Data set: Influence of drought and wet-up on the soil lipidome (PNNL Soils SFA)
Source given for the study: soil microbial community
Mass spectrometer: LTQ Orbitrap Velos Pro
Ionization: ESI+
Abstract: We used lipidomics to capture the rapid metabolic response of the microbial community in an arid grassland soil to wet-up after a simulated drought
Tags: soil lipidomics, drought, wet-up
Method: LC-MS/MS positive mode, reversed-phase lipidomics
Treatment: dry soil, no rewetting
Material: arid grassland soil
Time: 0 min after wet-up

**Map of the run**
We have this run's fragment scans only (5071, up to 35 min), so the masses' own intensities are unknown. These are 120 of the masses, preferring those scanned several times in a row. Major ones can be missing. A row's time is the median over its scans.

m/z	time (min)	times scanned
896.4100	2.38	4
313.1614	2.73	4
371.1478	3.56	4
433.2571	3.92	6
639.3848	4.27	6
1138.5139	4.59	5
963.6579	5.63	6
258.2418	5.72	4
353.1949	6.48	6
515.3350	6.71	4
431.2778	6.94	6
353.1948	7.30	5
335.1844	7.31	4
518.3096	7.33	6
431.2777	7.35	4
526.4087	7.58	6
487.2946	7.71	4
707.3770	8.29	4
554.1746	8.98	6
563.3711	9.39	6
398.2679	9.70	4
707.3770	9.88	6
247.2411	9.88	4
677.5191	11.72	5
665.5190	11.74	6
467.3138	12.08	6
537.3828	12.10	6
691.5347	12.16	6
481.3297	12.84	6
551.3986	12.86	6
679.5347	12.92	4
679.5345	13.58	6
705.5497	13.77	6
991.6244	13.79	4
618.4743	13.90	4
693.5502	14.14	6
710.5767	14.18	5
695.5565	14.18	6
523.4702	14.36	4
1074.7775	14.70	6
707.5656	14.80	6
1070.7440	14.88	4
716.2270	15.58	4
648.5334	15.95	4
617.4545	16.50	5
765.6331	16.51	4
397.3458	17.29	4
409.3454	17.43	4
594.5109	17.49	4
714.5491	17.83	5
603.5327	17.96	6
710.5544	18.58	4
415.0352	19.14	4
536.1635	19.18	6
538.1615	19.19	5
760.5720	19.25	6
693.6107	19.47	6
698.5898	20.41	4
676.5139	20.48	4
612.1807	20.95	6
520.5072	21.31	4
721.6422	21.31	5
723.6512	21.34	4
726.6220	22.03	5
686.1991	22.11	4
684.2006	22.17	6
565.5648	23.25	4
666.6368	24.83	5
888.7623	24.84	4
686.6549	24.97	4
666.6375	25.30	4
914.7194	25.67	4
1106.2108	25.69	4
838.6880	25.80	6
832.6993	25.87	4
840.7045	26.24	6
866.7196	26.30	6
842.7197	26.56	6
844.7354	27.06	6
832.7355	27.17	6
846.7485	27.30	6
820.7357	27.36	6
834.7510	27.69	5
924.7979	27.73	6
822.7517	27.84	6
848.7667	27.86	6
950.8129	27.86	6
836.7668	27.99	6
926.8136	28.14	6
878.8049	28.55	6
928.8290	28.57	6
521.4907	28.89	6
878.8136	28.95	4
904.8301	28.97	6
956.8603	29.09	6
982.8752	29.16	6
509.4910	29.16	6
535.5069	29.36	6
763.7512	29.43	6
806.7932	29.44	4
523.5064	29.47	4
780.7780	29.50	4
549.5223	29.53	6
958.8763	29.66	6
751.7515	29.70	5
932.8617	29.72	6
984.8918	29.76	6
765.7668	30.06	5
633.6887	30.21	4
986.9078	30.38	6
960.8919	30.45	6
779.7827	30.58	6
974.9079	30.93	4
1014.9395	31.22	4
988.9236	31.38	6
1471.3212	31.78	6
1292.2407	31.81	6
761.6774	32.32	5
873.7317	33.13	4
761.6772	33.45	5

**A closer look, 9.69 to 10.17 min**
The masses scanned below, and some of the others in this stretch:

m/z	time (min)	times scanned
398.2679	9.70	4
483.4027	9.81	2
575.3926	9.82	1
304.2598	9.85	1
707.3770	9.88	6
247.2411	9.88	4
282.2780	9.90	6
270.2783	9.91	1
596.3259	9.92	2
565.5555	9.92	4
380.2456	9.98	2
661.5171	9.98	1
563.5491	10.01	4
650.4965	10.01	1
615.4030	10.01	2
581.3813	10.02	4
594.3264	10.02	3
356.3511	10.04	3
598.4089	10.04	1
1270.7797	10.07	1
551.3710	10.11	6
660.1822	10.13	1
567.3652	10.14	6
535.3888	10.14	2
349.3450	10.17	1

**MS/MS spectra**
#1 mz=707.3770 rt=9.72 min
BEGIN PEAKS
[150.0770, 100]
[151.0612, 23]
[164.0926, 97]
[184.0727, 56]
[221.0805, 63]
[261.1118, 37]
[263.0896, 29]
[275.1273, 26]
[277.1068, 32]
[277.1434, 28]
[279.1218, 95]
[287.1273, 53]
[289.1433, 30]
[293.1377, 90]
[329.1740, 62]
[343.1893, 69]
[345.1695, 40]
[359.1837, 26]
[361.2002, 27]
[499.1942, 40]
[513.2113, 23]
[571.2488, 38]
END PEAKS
Low-mass fragments fit 150.0770 C6H8N5+. No formula scored well. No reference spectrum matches.

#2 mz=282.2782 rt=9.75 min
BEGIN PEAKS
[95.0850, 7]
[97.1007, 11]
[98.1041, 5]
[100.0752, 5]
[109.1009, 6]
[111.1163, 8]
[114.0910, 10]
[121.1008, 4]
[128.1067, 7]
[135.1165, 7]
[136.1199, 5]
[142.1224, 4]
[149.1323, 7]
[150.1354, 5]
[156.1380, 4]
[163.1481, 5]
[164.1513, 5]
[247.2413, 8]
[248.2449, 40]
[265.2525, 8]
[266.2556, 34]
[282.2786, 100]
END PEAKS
The ion is C18H36NO+.

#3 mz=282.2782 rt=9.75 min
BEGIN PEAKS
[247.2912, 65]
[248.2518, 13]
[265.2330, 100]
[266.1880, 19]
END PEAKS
Best ion formula, uncertain: C18H36NO+. Much of the strong signal is not assigned to this ion.

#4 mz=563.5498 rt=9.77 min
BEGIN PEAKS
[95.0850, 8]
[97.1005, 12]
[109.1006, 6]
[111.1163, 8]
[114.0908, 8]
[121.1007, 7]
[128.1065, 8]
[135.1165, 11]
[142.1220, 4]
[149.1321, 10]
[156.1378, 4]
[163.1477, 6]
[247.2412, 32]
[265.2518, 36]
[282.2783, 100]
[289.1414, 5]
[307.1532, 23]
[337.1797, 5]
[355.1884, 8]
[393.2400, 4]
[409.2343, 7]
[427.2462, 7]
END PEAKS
The ion is C36H71N2O2+.
Peaks: 282.2783: C18H36NO+ | 265.2518: C18H33O+ | 247.2412: C18H31+ | 163.1477: C12H19+ | 156.1378: C9H18NO+ | 149.1321: C11H17+ | 142.1220: C8H16NO+ | 135.1165: C10H15+ | 128.1065: C7H14NO+ | 121.1007: C9H13+ | 114.0908: C6H12NO+ | 111.1163: C8H15+ | 109.1006: C8H13+ | 97.1005: C7H13+ | 95.0850: C7H11+

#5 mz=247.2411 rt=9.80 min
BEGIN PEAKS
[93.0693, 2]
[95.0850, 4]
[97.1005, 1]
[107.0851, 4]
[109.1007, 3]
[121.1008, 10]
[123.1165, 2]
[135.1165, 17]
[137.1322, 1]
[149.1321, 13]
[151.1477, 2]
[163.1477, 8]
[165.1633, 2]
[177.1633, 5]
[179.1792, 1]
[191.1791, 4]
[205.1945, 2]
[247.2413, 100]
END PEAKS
The ion is C18H31+.
Peaks: 247.2413: C18H31+ (precursor) | 205.1945: C15H25+ (C3H6 lost) | 191.1791: C14H23+ (C4H8 lost) | 179.1792: C13H23+ (C5H8 lost) | 177.1633: C13H21+ (C5H10 lost) | 165.1633: C12H21+ (C6H10 lost) | 163.1477: C12H19+ (C6H12 lost) | 151.1477: C11H19+ (C7H12 lost) | 149.1321: C11H17+ (C7H14 lost) | 137.1322: C10H17+ | 135.1165: C10H15+ | 123.1165: C9H15+ | 121.1008: C9H13+ | 109.1007: C8H13+ | 107.0851: C8H11+ | 97.1005: C7H13+ | 95.0850: C7H11+ | 93.0693: C7H9+

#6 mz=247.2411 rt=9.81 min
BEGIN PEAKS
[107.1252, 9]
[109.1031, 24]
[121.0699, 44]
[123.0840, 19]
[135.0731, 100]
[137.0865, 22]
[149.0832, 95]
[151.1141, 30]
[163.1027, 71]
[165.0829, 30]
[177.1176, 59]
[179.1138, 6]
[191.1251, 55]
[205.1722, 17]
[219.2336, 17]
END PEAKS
The ion is C18H31+. A better scan would help confirm this. Much of the strong signal is not assigned to this ion.

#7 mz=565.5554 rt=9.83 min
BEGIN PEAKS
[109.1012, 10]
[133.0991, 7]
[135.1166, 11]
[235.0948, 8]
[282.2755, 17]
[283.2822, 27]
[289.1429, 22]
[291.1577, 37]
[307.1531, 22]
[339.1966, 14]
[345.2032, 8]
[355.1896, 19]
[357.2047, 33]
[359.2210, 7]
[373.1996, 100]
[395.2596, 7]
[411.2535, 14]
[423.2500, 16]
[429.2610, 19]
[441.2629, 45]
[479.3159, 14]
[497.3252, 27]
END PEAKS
Best ion formula, uncertain: C36H71N2O2+. What was isolated is the M+2 isotope of that ion.

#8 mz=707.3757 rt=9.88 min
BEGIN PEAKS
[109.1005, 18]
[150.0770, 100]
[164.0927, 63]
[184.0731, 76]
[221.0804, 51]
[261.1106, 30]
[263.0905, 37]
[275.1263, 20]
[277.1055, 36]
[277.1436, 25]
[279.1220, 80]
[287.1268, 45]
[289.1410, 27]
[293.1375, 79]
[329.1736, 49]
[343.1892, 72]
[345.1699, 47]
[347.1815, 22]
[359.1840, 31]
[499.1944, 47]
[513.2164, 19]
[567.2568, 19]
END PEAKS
Low-mass fragments fit 150.0770 C6H8N5+, 109.1005 C8H13+. No formula scored well. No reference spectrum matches.

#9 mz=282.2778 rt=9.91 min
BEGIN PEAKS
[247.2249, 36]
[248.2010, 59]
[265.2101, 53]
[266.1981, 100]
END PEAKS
Best ion formula, uncertain: C18H36NO+. Much of the strong signal is not assigned to this ion.

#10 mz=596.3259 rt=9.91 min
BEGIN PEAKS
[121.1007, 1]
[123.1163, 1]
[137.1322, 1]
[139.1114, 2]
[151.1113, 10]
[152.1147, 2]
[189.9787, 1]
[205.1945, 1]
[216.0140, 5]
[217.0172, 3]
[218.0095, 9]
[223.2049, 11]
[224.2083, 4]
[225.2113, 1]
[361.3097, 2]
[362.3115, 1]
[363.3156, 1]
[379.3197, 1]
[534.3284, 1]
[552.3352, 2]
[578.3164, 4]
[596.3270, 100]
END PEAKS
Best ion formula, uncertain: C27H50NO13+.
Peaks: 596.3270: C27H50NO13+ (precursor) | 578.3164: C27H48NO12+ (H2O lost) | 552.3352: C26H50NO11+ (CO2 lost) | 379.3197: C24H43O3+ | 361.3097: C24H41O2+ | 223.2049: C15H27O+ | 216.0140: C7H6NO7+ | 205.1945: C15H25+ | 151.1113: C10H15O+ | 139.1114: C9H15O+ | 137.1322: C10H17+ | 123.1163: C9H15+ | 121.1007: C9H13+

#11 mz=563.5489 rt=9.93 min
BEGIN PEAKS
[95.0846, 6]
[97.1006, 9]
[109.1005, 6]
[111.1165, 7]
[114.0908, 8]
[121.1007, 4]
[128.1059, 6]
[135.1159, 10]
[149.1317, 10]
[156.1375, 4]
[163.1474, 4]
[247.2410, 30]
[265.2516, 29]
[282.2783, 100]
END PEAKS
The ion is C36H71N2O2+.
Peaks: 282.2783: C18H36NO+ | 265.2516: C18H33O+ | 247.2410: C18H31+ | 163.1474: C12H19+ | 156.1375: C9H18NO+ | 149.1317: C11H17+ | 135.1159: C10H15+ | 128.1059: C7H14NO+ | 121.1007: C9H13+ | 114.0908: C6H12NO+ | 111.1165: C8H15+ | 109.1005: C8H13+ | 97.1006: C7H13+ | 95.0846: C7H11+

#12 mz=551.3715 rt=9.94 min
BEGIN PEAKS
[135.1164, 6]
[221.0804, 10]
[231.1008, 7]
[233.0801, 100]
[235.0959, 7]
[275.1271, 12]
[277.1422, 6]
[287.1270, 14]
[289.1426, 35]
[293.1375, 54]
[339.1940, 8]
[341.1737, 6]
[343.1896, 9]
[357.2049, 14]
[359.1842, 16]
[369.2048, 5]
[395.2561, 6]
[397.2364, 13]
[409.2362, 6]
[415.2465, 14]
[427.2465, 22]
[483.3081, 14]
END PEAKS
Best ion formula, uncertain: C35H51O5+.
Peaks: 483.3081: C30H43O5+ (C5H8 lost) | 427.2465: C26H35O5+ | 415.2465: C25H35O5+ | 409.2362: C26H33O4+ | 397.2364: C25H33O4+ | 395.2561: C26H35O3+ | 369.2048: C23H29O4+ | 359.1842: C21H27O5+ | 357.2049: C22H29O4+ | 343.1896: C21H27O4+ | 341.1737: C21H25O4+ | 339.1940: C22H27O3+ | 293.1375: C16H21O5+ | 289.1426: C17H21O4+ | 287.1270: C17H19O4+ | 277.1422: C16H21O4+ | 275.1271: C16H19O4+ | 235.0959: C13H15O4+ | 233.0801: C13H13O4+ | 231.1008: C14H15O3+ | 221.0804: C12H13O4+ | 135.1164: C10H15+

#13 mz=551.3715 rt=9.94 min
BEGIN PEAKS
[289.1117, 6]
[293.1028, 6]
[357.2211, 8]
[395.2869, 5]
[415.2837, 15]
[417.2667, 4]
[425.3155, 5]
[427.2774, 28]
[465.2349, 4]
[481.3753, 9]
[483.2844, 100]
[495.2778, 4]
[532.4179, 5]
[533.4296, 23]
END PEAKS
Best ion formula, uncertain: C35H51O5+. A better scan would help confirm this. Much of the strong signal is not assigned to this ion.

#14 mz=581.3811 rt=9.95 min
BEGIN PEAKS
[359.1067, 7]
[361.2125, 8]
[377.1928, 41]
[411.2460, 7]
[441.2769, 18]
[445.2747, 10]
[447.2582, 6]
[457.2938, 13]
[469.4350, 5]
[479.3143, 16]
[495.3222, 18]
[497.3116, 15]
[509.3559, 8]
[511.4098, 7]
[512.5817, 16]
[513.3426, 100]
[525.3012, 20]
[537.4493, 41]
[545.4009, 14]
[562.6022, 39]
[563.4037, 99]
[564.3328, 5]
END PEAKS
Best ion formula, uncertain: C36H53O6+. A better scan would help confirm this. Much of the strong signal is not assigned to this ion.

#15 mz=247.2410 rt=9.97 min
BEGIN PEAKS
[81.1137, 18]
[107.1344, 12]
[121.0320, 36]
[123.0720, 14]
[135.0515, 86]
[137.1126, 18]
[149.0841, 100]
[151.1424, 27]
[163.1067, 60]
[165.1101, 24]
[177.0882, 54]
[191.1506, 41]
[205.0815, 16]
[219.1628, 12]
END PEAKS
The ion is C18H31+. A better scan would help confirm this. Much of the strong signal is not assigned to this ion.

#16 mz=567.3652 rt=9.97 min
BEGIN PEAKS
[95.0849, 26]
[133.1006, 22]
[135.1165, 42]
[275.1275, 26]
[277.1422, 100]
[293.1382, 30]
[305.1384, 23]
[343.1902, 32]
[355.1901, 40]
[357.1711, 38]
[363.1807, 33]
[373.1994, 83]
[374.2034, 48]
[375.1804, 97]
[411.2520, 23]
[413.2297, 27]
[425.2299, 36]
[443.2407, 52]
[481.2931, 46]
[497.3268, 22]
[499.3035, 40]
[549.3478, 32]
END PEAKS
Likely formula C35H50O6 ([M+H]+, ion C35H51O6+).
Peaks: 499.3035: C30H43O6+ (C5H8 lost) | 497.3268: C31H45O5+ (C4H6O lost) | 481.2931: C30H41O5+ (C5H10O lost) | 443.2407: C26H35O6+ | 425.2299: C26H33O5+ | 413.2297: C25H33O5+ | 411.2520: C26H35O4+ | 375.1804: C21H27O6+ | 373.1994: C22H29O5+ | 363.1807: C20H27O6+ | 355.1901: C22H27O4+ | 343.1902: C21H27O4+ | 305.1384: C17H21O5+ | 293.1382: C16H21O5+ | 277.1422: C16H21O4+ | 275.1275: C16H19O4+ | 135.1165: C10H15+ | 133.1006: C10H13+ | 95.0849: C7H11+

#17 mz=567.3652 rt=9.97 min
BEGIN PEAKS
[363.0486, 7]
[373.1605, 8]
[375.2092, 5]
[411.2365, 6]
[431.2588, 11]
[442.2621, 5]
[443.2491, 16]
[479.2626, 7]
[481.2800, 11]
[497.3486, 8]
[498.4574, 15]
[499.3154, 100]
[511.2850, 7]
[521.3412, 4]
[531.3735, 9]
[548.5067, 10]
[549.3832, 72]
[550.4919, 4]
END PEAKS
Best ion formula, uncertain: C35H51O6+. A better scan would help confirm this. Much of the strong signal is not assigned to this ion.

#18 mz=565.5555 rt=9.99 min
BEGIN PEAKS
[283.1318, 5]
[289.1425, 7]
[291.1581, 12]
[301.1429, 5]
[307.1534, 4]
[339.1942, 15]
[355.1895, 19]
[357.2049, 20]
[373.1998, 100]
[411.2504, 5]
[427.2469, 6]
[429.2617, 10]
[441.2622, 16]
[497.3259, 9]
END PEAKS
Best ion formula, uncertain: C36H71N2O2+. What was isolated is the M+2 isotope of that ion.

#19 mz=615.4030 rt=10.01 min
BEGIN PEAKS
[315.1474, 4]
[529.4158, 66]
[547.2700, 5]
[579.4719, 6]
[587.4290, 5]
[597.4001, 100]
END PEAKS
Best ion formula, uncertain: C40H55O5+. A better scan would help confirm this.

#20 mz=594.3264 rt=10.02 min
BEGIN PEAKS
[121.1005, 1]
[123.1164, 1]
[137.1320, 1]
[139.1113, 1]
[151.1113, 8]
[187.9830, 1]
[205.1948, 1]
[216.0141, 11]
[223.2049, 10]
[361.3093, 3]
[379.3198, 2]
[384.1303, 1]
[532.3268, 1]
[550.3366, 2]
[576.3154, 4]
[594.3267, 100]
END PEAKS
Precursor loses H2O to 576.3154, CO2 to 550.3366. Ranked ion formulas (unconfirmed): C31H48NO10+, score 0.82. If C31H48NO10+: peaks explained: 576.3154 C31H46NO9+, 550.3366 C30H48NO8+, 532.3268 C30H46NO7+, 379.3198 C24H43O3+, 361.3093 C24H41O2+, 223.2049 C15H27O+, 216.0141 C7H6NO7+, 205.1948 C15H25+, 151.1113 C10H15O+, 139.1113 C9H15O+, 137.1320 C10H17+, 123.1164 C9H15+, 121.1005 C9H13+. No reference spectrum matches.

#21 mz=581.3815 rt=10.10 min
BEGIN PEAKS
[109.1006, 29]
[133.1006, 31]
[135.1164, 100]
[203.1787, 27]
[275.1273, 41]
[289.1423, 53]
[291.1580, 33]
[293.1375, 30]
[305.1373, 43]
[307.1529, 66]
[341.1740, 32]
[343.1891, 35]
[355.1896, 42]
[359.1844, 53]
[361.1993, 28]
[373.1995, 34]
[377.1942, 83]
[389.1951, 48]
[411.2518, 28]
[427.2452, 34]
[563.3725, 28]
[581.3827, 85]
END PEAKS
Best ion formula, uncertain: C36H53O6+.
Peaks: 581.3827: C36H53O6+ (precursor) | 563.3725: C36H51O5+ (H2O lost) | 427.2452: C26H35O5+ | 411.2518: C26H35O4+ | 389.1951: C22H29O6+ | 377.1942: C21H29O6+ | 373.1995: C22H29O5+ | 361.1993: C21H29O5+ | 359.1844: C21H27O5+ | 355.1896: C22H27O4+ | 343.1891: C21H27O4+ | 341.1740: C21H25O4+ | 307.1529: C17H23O5+ | 305.1373: C17H21O5+ | 293.1375: C16H21O5+ | 291.1580: C17H23O4+ | 289.1423: C17H21O4+ | 275.1273: C16H19O4+ | 203.1787: C15H23+ | 135.1164: C10H15+ | 133.1006: C10H13+ | 109.1006: C8H13+

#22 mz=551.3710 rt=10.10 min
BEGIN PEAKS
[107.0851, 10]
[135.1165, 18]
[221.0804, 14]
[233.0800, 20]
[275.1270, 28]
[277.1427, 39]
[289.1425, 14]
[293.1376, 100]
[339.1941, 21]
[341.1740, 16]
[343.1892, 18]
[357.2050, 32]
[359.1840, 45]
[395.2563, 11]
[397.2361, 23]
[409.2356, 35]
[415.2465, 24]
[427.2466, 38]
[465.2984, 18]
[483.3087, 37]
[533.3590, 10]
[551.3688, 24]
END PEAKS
Best ion formula, uncertain: C35H51O5+.
Peaks: 551.3688: C35H51O5+ (precursor) | 533.3590: C35H49O4+ (H2O lost) | 483.3087: C30H43O5+ (C5H8 lost) | 465.2984: C30H41O4+ (C5H10O lost) | 427.2466: C26H35O5+ | 415.2465: C25H35O5+ | 409.2356: C26H33O4+ | 397.2361: C25H33O4+ | 395.2563: C26H35O3+ | 359.1840: C21H27O5+ | 357.2050: C22H29O4+ | 343.1892: C21H27O4+ | 341.1740: C21H25O4+ | 339.1941: C22H27O3+ | 293.1376: C16H21O5+ | 289.1425: C17H21O4+ | 277.1427: C16H21O4+ | 275.1270: C16H19O4+ | 233.0800: C13H13O4+ | 221.0804: C12H13O4+ | 135.1165: C10H15+ | 107.0851: C8H11+

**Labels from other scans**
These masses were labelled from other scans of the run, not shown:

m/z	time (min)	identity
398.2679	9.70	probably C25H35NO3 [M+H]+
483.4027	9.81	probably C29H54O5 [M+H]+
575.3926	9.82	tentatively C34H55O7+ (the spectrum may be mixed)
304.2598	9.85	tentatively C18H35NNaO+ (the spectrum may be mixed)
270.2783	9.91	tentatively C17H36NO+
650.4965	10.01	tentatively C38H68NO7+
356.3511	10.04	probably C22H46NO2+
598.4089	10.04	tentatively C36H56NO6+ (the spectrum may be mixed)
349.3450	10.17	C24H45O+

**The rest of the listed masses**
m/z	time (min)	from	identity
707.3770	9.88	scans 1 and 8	no label
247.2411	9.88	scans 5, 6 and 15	C18H31+
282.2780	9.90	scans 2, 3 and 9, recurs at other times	probably C18H36NO+ (perhaps background, or a peak's tail)
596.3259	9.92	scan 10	tentatively C27H50NO13+
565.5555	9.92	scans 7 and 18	perhaps an isotope peak of C36H71N2O2+
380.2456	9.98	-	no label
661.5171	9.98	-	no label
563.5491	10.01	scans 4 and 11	C36H71N2O2+
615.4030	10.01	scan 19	tentatively C40H55O5+
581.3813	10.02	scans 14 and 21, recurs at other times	tentatively C36H53O6+ (the spectrum may be mixed) (perhaps background, or a peak's tail)
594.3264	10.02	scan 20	no label
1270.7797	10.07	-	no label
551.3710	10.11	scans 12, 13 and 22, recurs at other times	tentatively C35H51O5+ (perhaps background, or a peak's tail)
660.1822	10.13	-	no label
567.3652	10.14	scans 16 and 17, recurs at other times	probably C35H50O6 [M+H]+ (perhaps background, or a peak's tail)
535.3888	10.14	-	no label